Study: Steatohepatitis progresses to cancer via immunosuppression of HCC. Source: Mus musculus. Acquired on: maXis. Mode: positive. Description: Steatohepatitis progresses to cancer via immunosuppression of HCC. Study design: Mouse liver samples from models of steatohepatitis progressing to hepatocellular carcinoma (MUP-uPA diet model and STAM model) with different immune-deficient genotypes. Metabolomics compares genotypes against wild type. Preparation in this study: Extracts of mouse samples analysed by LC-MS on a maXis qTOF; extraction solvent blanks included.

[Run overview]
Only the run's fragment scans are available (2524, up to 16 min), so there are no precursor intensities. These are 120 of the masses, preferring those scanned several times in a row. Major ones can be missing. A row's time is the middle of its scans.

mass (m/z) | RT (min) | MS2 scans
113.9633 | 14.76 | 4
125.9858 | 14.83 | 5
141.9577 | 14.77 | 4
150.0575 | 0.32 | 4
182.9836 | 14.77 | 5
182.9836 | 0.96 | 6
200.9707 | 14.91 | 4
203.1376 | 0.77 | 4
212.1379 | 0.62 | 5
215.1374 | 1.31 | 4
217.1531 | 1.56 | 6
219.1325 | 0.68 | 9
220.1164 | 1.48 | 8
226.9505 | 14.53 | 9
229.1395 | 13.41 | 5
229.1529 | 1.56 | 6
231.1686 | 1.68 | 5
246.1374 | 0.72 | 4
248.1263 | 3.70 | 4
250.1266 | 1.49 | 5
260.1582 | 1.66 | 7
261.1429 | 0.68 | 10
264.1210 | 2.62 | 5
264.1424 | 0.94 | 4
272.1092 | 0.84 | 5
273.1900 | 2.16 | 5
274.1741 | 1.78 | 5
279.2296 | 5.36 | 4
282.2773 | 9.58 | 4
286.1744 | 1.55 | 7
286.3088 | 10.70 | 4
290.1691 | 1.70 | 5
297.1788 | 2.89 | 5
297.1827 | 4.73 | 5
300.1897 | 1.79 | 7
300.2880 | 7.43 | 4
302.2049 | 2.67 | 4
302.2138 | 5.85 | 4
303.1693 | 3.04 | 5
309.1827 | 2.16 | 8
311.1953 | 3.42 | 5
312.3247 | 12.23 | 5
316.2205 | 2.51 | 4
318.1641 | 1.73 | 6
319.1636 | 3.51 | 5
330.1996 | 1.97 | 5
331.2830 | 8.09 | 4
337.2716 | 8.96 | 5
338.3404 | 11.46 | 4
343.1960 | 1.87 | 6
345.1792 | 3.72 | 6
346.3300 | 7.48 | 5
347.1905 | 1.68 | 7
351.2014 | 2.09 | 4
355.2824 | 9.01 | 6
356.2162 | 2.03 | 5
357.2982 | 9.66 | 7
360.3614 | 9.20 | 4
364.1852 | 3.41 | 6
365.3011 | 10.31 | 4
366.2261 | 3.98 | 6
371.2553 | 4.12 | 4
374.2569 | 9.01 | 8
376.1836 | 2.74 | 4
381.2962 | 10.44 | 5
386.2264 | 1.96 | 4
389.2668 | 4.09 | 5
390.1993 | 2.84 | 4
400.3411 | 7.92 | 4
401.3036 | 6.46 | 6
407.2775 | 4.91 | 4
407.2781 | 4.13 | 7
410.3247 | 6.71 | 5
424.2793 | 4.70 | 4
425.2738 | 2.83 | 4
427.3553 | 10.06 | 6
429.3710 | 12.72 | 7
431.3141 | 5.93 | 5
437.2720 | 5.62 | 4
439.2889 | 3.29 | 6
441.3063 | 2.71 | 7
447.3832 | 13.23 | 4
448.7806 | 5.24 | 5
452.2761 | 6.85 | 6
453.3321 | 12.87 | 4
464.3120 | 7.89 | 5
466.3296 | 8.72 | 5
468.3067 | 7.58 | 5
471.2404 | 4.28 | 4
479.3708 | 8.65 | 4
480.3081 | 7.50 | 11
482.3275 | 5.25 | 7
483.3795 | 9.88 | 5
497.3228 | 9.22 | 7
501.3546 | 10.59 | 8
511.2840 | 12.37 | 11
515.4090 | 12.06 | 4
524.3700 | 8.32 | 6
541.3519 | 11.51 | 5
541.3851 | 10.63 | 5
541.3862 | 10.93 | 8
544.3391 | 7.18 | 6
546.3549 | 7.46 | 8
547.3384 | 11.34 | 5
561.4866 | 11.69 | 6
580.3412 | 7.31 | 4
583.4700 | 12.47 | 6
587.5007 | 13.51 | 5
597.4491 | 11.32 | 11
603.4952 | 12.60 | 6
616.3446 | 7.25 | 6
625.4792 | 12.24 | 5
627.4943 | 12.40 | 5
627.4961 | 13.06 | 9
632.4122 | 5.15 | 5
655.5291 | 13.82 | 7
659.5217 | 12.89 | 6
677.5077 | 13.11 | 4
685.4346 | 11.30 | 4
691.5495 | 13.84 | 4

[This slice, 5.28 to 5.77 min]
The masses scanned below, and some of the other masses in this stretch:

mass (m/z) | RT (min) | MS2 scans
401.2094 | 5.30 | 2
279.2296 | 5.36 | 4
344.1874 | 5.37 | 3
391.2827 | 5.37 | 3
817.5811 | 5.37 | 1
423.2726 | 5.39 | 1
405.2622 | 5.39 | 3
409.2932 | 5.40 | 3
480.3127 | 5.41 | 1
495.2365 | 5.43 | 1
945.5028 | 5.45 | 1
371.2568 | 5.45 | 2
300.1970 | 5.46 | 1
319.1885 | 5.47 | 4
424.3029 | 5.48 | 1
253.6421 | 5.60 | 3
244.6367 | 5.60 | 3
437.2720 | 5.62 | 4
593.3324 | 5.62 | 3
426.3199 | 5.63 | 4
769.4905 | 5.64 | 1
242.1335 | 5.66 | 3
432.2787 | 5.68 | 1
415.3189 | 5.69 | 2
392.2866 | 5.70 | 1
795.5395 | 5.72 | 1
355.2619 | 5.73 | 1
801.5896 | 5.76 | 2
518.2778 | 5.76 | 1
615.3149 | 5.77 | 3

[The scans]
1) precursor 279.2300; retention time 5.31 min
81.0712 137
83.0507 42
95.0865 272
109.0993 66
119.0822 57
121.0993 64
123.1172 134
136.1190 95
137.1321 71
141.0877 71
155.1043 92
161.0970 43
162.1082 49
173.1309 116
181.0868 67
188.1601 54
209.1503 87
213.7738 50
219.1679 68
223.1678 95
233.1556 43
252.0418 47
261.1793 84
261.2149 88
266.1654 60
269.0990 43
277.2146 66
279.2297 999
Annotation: Ion formula C18H31O2+; adduct and structure open. This scan alone may not settle the call.

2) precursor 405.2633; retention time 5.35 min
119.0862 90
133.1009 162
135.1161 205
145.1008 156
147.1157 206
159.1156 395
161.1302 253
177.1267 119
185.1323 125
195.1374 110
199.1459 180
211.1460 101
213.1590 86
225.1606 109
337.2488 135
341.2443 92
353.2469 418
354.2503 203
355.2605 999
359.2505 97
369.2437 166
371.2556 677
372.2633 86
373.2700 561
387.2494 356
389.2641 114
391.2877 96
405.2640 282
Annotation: Ion formula C24H37O5+; adduct and structure open.

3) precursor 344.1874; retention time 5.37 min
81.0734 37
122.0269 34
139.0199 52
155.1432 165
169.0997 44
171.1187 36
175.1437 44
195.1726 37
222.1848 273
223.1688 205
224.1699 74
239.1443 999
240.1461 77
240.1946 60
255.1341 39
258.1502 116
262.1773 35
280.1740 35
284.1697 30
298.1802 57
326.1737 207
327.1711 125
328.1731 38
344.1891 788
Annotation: Likely formula C17H29NO4S ([M+H]+, ion C17H30NO4S+).
Fragment ions: 139.0199 C7H7OS+; 155.1432 C10H19O+; 169.0997 C13H13+; 222.1848 C14H24NO+; 223.1688 C14H23O2+; 239.1443 C14H23OS+; 240.1946 C14H26NO2+; 258.1502 C13H24NO2S+ (C4H6O2 lost); 298.1802 C16H28NO2S+ (CH2O2 lost); 344.1891 C17H30NO4S+ precursor

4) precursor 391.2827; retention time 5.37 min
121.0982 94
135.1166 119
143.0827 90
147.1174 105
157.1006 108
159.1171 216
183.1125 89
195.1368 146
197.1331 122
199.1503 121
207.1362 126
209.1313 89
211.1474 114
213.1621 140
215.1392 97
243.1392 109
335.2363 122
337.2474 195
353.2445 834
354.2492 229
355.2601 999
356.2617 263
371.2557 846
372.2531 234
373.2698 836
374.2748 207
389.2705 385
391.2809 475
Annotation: Ion formula C24H39O4+; adduct and structure open.

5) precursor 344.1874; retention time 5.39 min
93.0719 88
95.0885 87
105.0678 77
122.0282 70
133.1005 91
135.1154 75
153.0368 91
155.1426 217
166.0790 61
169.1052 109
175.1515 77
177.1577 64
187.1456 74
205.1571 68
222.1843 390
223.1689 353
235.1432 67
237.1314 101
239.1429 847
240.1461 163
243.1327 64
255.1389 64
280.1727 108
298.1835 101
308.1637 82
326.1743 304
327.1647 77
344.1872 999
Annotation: Likely formula C17H29NO4S ([M+H]+, ion C17H30NO4S+).
Fragment ions: 133.1005 C10H13+; 135.1154 C10H15+; 153.0368 C8H9OS+; 155.1426 C10H19O+; 175.1515 C10H23S+; 205.1571 C14H21O+; 222.1843 C14H24NO+; 223.1689 C14H23O2+; 239.1429 C17H19O+; 255.1389 C14H23O2S+ (C3H7NO2 lost); 280.1727 C16H26NOS+ (CH2O2 + H2O lost); 298.1835 C16H28NO2S+ (CH2O2 lost); 344.1872 C17H30NO4S+ precursor

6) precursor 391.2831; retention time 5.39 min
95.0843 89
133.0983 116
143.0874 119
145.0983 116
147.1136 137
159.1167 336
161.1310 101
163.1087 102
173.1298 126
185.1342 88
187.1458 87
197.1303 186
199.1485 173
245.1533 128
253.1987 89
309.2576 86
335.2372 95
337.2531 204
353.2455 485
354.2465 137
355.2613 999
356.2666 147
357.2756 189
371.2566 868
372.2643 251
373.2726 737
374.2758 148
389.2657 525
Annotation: Ion formula C24H39O4+; adduct and structure open.

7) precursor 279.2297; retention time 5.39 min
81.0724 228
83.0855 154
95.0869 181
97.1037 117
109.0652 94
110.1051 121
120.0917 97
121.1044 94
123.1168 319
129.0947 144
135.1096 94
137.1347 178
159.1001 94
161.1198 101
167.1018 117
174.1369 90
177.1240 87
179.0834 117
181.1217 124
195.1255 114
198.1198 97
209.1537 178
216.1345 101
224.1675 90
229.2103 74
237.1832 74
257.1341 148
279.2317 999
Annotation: Best ion formula, uncertain: C18H31O2+.

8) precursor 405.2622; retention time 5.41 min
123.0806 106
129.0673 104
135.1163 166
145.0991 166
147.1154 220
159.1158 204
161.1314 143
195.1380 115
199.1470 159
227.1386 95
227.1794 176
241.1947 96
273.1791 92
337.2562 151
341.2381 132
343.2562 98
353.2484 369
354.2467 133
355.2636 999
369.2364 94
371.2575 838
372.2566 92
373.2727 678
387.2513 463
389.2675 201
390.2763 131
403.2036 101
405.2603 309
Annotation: Ion formula C24H37O5+; adduct and structure open.

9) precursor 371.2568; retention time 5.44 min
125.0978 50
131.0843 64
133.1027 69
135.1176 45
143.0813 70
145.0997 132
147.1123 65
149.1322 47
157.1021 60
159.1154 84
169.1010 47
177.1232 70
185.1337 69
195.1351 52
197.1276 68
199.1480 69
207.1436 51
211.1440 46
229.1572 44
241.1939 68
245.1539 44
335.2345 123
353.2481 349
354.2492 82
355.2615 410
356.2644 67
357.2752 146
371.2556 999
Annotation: Ion formula C24H35O3+; adduct and structure open.

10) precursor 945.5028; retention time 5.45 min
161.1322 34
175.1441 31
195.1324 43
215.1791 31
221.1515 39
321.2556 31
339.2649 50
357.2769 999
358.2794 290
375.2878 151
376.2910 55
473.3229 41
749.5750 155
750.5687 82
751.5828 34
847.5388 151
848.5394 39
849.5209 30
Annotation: Ion formula C48H81O14S2+; adduct and structure open. Class: Steroids and steroid derivatives.
Fragment ions: 339.2649 C24H35O+; 357.2769 C24H37O2+; 375.2878 C24H39O3+; 749.5750 C45H81O6S+; 847.5388 C48H79O10S+ (H2O4S lost)

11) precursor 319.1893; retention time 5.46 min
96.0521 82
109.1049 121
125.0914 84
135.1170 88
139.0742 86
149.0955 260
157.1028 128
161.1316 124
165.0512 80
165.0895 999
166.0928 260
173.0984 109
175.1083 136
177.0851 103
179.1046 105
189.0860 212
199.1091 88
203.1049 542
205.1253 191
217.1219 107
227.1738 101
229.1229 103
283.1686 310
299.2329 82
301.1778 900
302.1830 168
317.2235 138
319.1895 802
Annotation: Likely formula C19H26O4 ([M+H]+, ion C19H27O4+).
Fragment ions: 135.1170 C10H15+; 139.0742 C8H11O2+; 149.0955 C10H13O+; 161.1316 C12H17+; 165.0895 C10H13O2+; 179.1046 C11H15O2+; 203.1049 C13H15O2+; 217.1219 C14H17O2+; 283.1686 C19H23O2+ (2 H2O lost); 301.1778 C19H25O3+ (H2O lost); 319.1895 C19H27O4+ precursor

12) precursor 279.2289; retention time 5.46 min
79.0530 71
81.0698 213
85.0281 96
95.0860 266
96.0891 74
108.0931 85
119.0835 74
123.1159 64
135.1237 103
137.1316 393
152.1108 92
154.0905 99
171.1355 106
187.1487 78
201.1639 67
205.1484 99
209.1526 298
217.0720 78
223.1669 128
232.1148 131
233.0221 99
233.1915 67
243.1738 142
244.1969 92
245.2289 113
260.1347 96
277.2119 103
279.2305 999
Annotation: Ion formula C18H31O2+; adduct and structure open. This scan alone may not settle the call.

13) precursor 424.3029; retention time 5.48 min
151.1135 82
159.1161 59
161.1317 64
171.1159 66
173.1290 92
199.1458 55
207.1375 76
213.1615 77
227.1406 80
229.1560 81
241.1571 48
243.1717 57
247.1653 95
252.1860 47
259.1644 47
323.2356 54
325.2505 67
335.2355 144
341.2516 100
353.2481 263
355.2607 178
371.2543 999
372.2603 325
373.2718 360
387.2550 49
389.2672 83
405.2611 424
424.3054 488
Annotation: Tentatively 3-alpha-7-beta-12-keto, CC(CCC(=O)O)C1CCC2C3C(O)CC4CC(O)CCC4(C)C3CC(=O)C12C or a related isomer (C24H38O5, [M+NH4]+). Class: Steroids and steroid derivatives.
Chance of each structure for C24H38O5 [M+NH4]+: 3-alpha-7-beta-12-keto, CC(CCC(=O)O)C1CCC2C3C(O)CC4CC(O)CCC4(C)C3CC(=O)C12C (0.38); 6alpha,7alpha-Dihydroxy-3-oxo-5beta-cholan-24-oic Acid, CC(CCC(=O)O)C1CCC2C3C(O)C(O)C4CC(=O)CCC4(C)C3CCC12C (0.11); 6beta,12alpha-Dihydroxy-3-oxo-5beta-cholan-24-oic Acid, CC(CCC(=O)O)C1CCC2C3CC(O)C4CC(=O)CCC4(C)C3CC(O)C12C (0.05); CC(CCC(=O)O)C1CCC2C3CCC4CC(O)CC(=O)C4(C)C3CC(O)C12C (0.04); CC(CCC(=O)O)C1CCC2C3OC(=O)CC4CC(O)CCC4(C)C3CCC12C (0.03); not listed (0.39)
Fragment ions: 159.1161 C12H15+; 161.1317 C12H17+; 171.1159 C13H15+; 199.1458 C15H19+; 207.1375 C13H19O2+; 213.1615 C16H21+; 227.1406 C16H19O+; 229.1560 C16H21O+; 323.2356 C23H31O+; 325.2505 C23H33O+; 335.2355 C24H31O+; 353.2481 C24H33O2+; 371.2543 C24H35O3+ (2 H2O + NH3 lost); 389.2672 C24H37O4+ (H2O + NH3 lost); 424.3054 C24H42NO5+ precursor

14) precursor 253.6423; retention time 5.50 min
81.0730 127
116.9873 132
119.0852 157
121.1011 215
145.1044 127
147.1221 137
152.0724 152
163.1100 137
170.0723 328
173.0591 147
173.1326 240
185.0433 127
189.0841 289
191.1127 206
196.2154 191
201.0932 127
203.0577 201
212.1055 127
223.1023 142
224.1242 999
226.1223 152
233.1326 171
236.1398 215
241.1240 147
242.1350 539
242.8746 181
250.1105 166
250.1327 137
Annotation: No confident match or formula.

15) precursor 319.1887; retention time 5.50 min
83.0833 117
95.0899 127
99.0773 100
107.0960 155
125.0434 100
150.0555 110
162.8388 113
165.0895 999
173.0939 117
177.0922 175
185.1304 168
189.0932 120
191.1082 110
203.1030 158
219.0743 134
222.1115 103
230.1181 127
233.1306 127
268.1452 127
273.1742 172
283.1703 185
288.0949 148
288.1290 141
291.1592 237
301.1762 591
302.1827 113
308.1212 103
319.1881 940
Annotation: Ion formula C19H27O4+; adduct and structure open.

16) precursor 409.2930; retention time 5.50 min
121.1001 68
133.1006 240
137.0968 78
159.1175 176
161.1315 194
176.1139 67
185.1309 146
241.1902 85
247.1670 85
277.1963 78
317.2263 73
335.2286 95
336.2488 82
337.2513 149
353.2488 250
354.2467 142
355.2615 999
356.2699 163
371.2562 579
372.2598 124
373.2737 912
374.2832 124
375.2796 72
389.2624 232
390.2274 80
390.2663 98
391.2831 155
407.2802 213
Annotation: [M+H]+ of C24H40O5; probably Muricholic acid, CC(CCC(=O)O)C1CCC2C3C(O)C(O)C4CC(O)CCC4(C)C3CCC12C or a near isomer. Class: Steroids and steroid derivatives.
Chance of each structure for C24H40O5 [M+H]+: Muricholic acid, CC(CCC(=O)O)C1CCC2C3C(O)C(O)C4CC(O)CCC4(C)C3CCC12C (0.17); 3alpha,11beta,12beta-Trihydroxy-5beta-cholan-24-oic Acid, CC(CCC(=O)O)C1CCC2C3CCC4CC(O)CCC4(C)C3C(O)C(O)C12C (0.04); 3beta,5alpha,6beta-Trihydroxycholan-24-oic Acid, CC(CCC(=O)O)C1CCC2C3CC(O)C4(O)CC(O)CCC4(C)C3CCC12C (0.03); not listed (0.76)
Fragment ions: 121.1001 C9H13+; 133.1006 C10H13+; 161.1315 C12H17+; 185.1309 C14H17+; 247.1670 C16H23O2+; 337.2513 C24H33O+; 355.2615 C24H35O2+ (3 H2O lost); 356.2699 C24H36O2+•; 373.2737 C24H37O3+ (2 H2O lost); 391.2831 C24H39O4+ (H2O lost)

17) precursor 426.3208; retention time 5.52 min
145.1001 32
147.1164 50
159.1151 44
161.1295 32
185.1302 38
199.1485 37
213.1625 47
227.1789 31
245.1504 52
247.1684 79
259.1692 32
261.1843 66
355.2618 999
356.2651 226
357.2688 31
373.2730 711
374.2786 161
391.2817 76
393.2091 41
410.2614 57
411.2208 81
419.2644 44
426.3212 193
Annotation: Level 3: C24H40O5 | [M+NH4]+ | cholic acid or isomer | CC(CCC(=O)O)C1CCC2C3C(O)CC4CC(O)CCC4(C)C3CC(O)C12C. (Lipids and lipid-like molecules / Steroids and steroid derivatives).
Fragment ions: 145.1001 C11H13+; 147.1164 C11H15+; 159.1151 C12H15+; 185.1302 C14H17+; 199.1485 C15H19+; 213.1625 C16H21+; 227.1789 C17H23+; 355.2618 C24H35O2+; 373.2730 C24H37O3+ (2 H2O + NH3 lost); 391.2817 C24H39O4+ (H2O + NH3 lost); 426.3212 C24H44NO5+ precursor

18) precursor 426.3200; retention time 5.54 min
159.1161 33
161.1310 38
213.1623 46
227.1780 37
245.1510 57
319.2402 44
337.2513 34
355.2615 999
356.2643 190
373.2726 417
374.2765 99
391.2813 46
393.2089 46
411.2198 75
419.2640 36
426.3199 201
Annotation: Neutral formula C24H40O5 ([M+NH4]+); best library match cholic acid, SMILES CC(CCC(=O)O)C1CCC2C3C(O)CC4CC(O)CCC4(C)C3CC(O)C12C. Isomers are not excluded. Class: Lipids and lipid-like molecules > Steroids and steroid derivatives.
Fragment ions: 159.1161 C12H15+; 161.1310 C12H17+; 213.1623 C16H21+; 227.1780 C17H23+; 337.2513 C24H33O+; 355.2615 C24H35O2+; 373.2726 C24H37O3+ (2 H2O + NH3 lost); 391.2813 C24H39O4+ (H2O + NH3 lost); 426.3199 C24H44NO5+ precursor

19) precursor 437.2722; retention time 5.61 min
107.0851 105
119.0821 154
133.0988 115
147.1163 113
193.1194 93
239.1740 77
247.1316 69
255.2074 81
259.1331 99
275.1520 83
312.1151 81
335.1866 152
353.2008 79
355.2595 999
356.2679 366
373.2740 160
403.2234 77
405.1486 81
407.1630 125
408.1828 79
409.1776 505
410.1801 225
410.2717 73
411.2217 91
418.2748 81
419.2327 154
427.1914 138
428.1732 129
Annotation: Low-mass fragments fit 147.1163 C11H15+, 107.0851 C8H11+.

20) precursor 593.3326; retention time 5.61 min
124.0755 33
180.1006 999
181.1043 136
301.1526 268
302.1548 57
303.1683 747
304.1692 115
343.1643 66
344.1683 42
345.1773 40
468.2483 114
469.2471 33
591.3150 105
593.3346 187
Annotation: Likely formula C33H44N4O6 ([M+H]+, ion C33H45N4O6+). Class: Tetrapyrroles and derivatives.
Chance of each structure for C33H44N4O6 [M+H]+: Urobilinogen, CCC1=C(C)C(Cc2[nH]c(Cc3[nH]c(CC4NC(=O)C(C)=C4CC)c(C)c3CCC(=O)O)c(CCC(=O)O)c2C)NC1=O (0.47); CCC1=C(C)C(Cc2[nH]c(Cc3[nH]c(CC4NC(=O)C(CC)=C4C)c(C)c3CCC(=O)O)c(CCC(=O)O)c2C)NC1=O (0.14); not listed (0.39)
Fragment ions: 180.1006 C10H14NO2+; 301.1526 C17H21N2O3+; 303.1683 C17H23N2O3+; 343.1643 C19H23N2O4+; 593.3346 C33H45N4O6+ precursor

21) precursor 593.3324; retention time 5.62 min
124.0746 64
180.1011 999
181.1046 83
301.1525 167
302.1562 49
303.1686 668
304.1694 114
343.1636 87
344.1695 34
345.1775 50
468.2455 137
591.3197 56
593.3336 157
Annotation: Likely formula C33H44N4O6 ([M+H]+, ion C33H45N4O6+). Class: Tetrapyrroles and derivatives.
Chance of each structure for C33H44N4O6 [M+H]+: Urobilinogen, CCC1=C(C)C(Cc2[nH]c(Cc3[nH]c(CC4NC(=O)C(C)=C4CC)c(C)c3CCC(=O)O)c(CCC(=O)O)c2C)NC1=O (0.47); CCC1=C(C)C(Cc2[nH]c(Cc3[nH]c(CC4NC(=O)C(CC)=C4C)c(C)c3CCC(=O)O)c(CCC(=O)O)c2C)NC1=O (0.14); not listed (0.39)
Fragment ions: 124.0746 C7H10NO+; 180.1011 C10H14NO2+; 301.1525 C17H21N2O3+; 303.1686 C17H23N2O3+; 343.1636 C19H23N2O4+; 468.2455 C26H34N3O5+; 593.3336 C33H45N4O6+ precursor

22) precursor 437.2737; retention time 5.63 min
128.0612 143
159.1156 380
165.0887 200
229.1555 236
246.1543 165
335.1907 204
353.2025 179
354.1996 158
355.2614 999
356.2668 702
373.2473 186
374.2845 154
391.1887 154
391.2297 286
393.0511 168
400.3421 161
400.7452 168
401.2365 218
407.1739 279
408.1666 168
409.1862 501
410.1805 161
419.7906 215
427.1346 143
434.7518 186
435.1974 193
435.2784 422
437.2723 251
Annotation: Precursor loses C2H6O to 391.2297. Low-mass fragments fit 159.1156 C12H15+.

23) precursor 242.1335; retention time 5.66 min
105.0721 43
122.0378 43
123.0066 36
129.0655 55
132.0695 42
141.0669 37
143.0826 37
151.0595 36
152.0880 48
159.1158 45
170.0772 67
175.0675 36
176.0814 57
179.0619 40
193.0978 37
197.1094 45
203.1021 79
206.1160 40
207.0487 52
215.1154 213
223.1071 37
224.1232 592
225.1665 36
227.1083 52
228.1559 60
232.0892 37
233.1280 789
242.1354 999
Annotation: Precursor loses H2O to 224.1232.

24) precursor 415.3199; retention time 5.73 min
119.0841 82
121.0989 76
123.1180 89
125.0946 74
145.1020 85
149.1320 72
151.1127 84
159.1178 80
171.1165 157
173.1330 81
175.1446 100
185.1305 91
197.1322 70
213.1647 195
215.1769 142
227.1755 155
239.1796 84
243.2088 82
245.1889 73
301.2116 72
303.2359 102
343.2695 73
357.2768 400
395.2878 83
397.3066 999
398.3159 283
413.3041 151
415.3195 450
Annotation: Likely formula C27H46O5 ([M+H-2H2O]+, ion C27H43O3+). Class: Steroids and steroid derivatives.
Chance of each structure: CC(CCC(=O)OCCCO)C1CCC2C3CCC4CC(O)CCC4(C)C3CC(O)C12C as [M+H-2H2O]+ (0.08); CCCOC(=O)CCC(C)C1CCC2C3C(O)CC4CC(O)CCC4(C)C3CC(O)C12C as [M+H-2H2O]+ (0.07); C=CCOC(=O)CCC(C)C1CCC2C3CCC4CC(O)CCC4(C)C3CC(O)C12C as [M+H-H2O]+ (0.05); CC(CCC(=O)OCCCO)C1CCC2C3C(O)CC4CCCCC4(C)C3CC(O)C12C as [M+H-2H2O]+ (0.03); not listed (0.77)
Fragment ions: 119.0841 C9H11+; 125.0946 C8H13O+; 149.1320 C11H17+; 171.1165 C13H15+; 185.1305 C14H17+; 197.1322 C15H17+; 215.1769 C16H23+; 239.1796 C18H23+; 243.2088 C18H27+; 245.1889 C17H25O+; 357.2768 C24H37O2+ (C3H6O lost); 397.3066 C27H41O2+ (H2O lost); 398.3159 C27H42O2+•; 415.3195 C27H43O3+ precursor

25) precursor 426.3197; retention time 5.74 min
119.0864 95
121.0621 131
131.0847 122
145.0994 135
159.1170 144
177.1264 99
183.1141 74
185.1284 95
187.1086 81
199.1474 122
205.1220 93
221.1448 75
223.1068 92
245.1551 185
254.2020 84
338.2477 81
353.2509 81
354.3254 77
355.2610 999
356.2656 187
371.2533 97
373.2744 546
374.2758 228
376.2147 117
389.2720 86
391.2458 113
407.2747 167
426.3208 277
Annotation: Tentatively cholic acid, CC(CCC(=O)O)C1CCC2C3C(O)CC4CC(O)CCC4(C)C3CC(O)C12C or a related isomer (C24H40O5, [M+NH4]+). Class: Steroids and steroid derivatives.
Chance of each structure for C24H40O5 [M+NH4]+: cholic acid, CC(CCC(=O)O)C1CCC2C3C(O)CC4CC(O)CCC4(C)C3CC(O)C12C (0.10); 1,3,12-Trihydroxycholan-24-oic acid, CC(CCC(=O)O)C1CCC2C3CCC4CC(O)CC(O)C4(C)C3CC(O)C12C (0.07); avicholic acid, CC(CCC(=O)O)C1C(O)CC2C3C(O)CC4CC(O)CCC4(C)C3CCC21C (0.05); 1beta,3alpha,7alpha-Trihydroxy-5beta-cholan-24-oic Acid, CC(CCC(=O)O)C1CCC2C3C(O)CC4CC(O)CC(O)C4(C)C3CCC12C (0.05); not listed (0.73)
Fragment ions: 131.0847 C10H11+; 145.0994 C11H13+; 159.1170 C12H15+; 177.1264 C12H17O+; 199.1474 C15H19+; 205.1220 C13H17O2+; 338.2477 C23H32NO+; 355.2610 C24H35O2+; 373.2744 C24H37O3+ (2 H2O + NH3 lost); 426.3208 C24H44NO5+ precursor

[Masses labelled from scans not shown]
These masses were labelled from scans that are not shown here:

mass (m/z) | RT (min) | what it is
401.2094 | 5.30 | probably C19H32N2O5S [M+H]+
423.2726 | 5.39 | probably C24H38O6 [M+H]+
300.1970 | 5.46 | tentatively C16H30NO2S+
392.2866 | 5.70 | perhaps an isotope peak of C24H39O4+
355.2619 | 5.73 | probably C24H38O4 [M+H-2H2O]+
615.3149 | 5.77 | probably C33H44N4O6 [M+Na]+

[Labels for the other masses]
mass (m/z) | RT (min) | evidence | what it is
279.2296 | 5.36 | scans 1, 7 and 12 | probably C18H31O2+
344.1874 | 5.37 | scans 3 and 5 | probably C17H29NO4S [M+H]+
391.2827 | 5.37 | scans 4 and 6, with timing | probably [M+H-H2O]+ of the molecule that gives 409.2932 (likely Muricholic acid or an isomer)
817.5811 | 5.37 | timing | probably [2M+H]+ of the molecule that gives 409.2932 (likely Muricholic acid or an isomer)
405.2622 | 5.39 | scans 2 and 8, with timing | probably [M+H-H2O]+ of the molecule that gives 423.2726 (C24H38O6)
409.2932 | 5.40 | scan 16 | likely Muricholic acid or an isomer, C24H40O5 [M+H]+
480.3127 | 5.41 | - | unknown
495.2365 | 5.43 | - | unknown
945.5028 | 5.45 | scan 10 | C48H81O14S2+
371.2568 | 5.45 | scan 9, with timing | probably [M+H-2H2O]+ of the molecule that gives 424.3029 (tentatively 3-alpha-7-beta-12-keto or an isomer)
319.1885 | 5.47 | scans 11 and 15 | probably C19H26O4 [M+H]+
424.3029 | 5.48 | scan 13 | tentatively 3-alpha-7-beta-12-keto or an isomer, C24H38O5 [M+NH4]+
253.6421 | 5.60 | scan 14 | unknown
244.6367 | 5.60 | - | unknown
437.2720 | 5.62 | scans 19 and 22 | unknown
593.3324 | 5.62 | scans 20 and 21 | probably C33H44N4O6 [M+H]+
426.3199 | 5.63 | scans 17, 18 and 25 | putatively cholic acid, C24H40O5 [M+NH4]+
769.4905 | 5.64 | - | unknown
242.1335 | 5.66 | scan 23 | unknown
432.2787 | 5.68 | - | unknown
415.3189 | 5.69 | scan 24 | probably C27H46O5 [M+H-2H2O]+
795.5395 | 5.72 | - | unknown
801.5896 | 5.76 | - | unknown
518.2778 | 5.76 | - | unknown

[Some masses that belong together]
- At 5.39 min, 2 masses probably come from one molecule, C24H38O6: 423.2726 [M+H]+ and 405.2622 [M+H-H2O]+.
- At 5.40 min, 3 masses probably come from one molecule, likely Muricholic acid or an isomer (C24H40O5): 409.2932 [M+H]+, 391.2827 [M+H-H2O]+ and 817.5811 [2M+H]+.
- At 5.48 min, 2 masses probably come from one molecule, tentatively 3-alpha-7-beta-12-keto or an isomer (C24H38O5): 424.3029 [M+NH4]+ and 371.2568 [M+H-2H2O]+.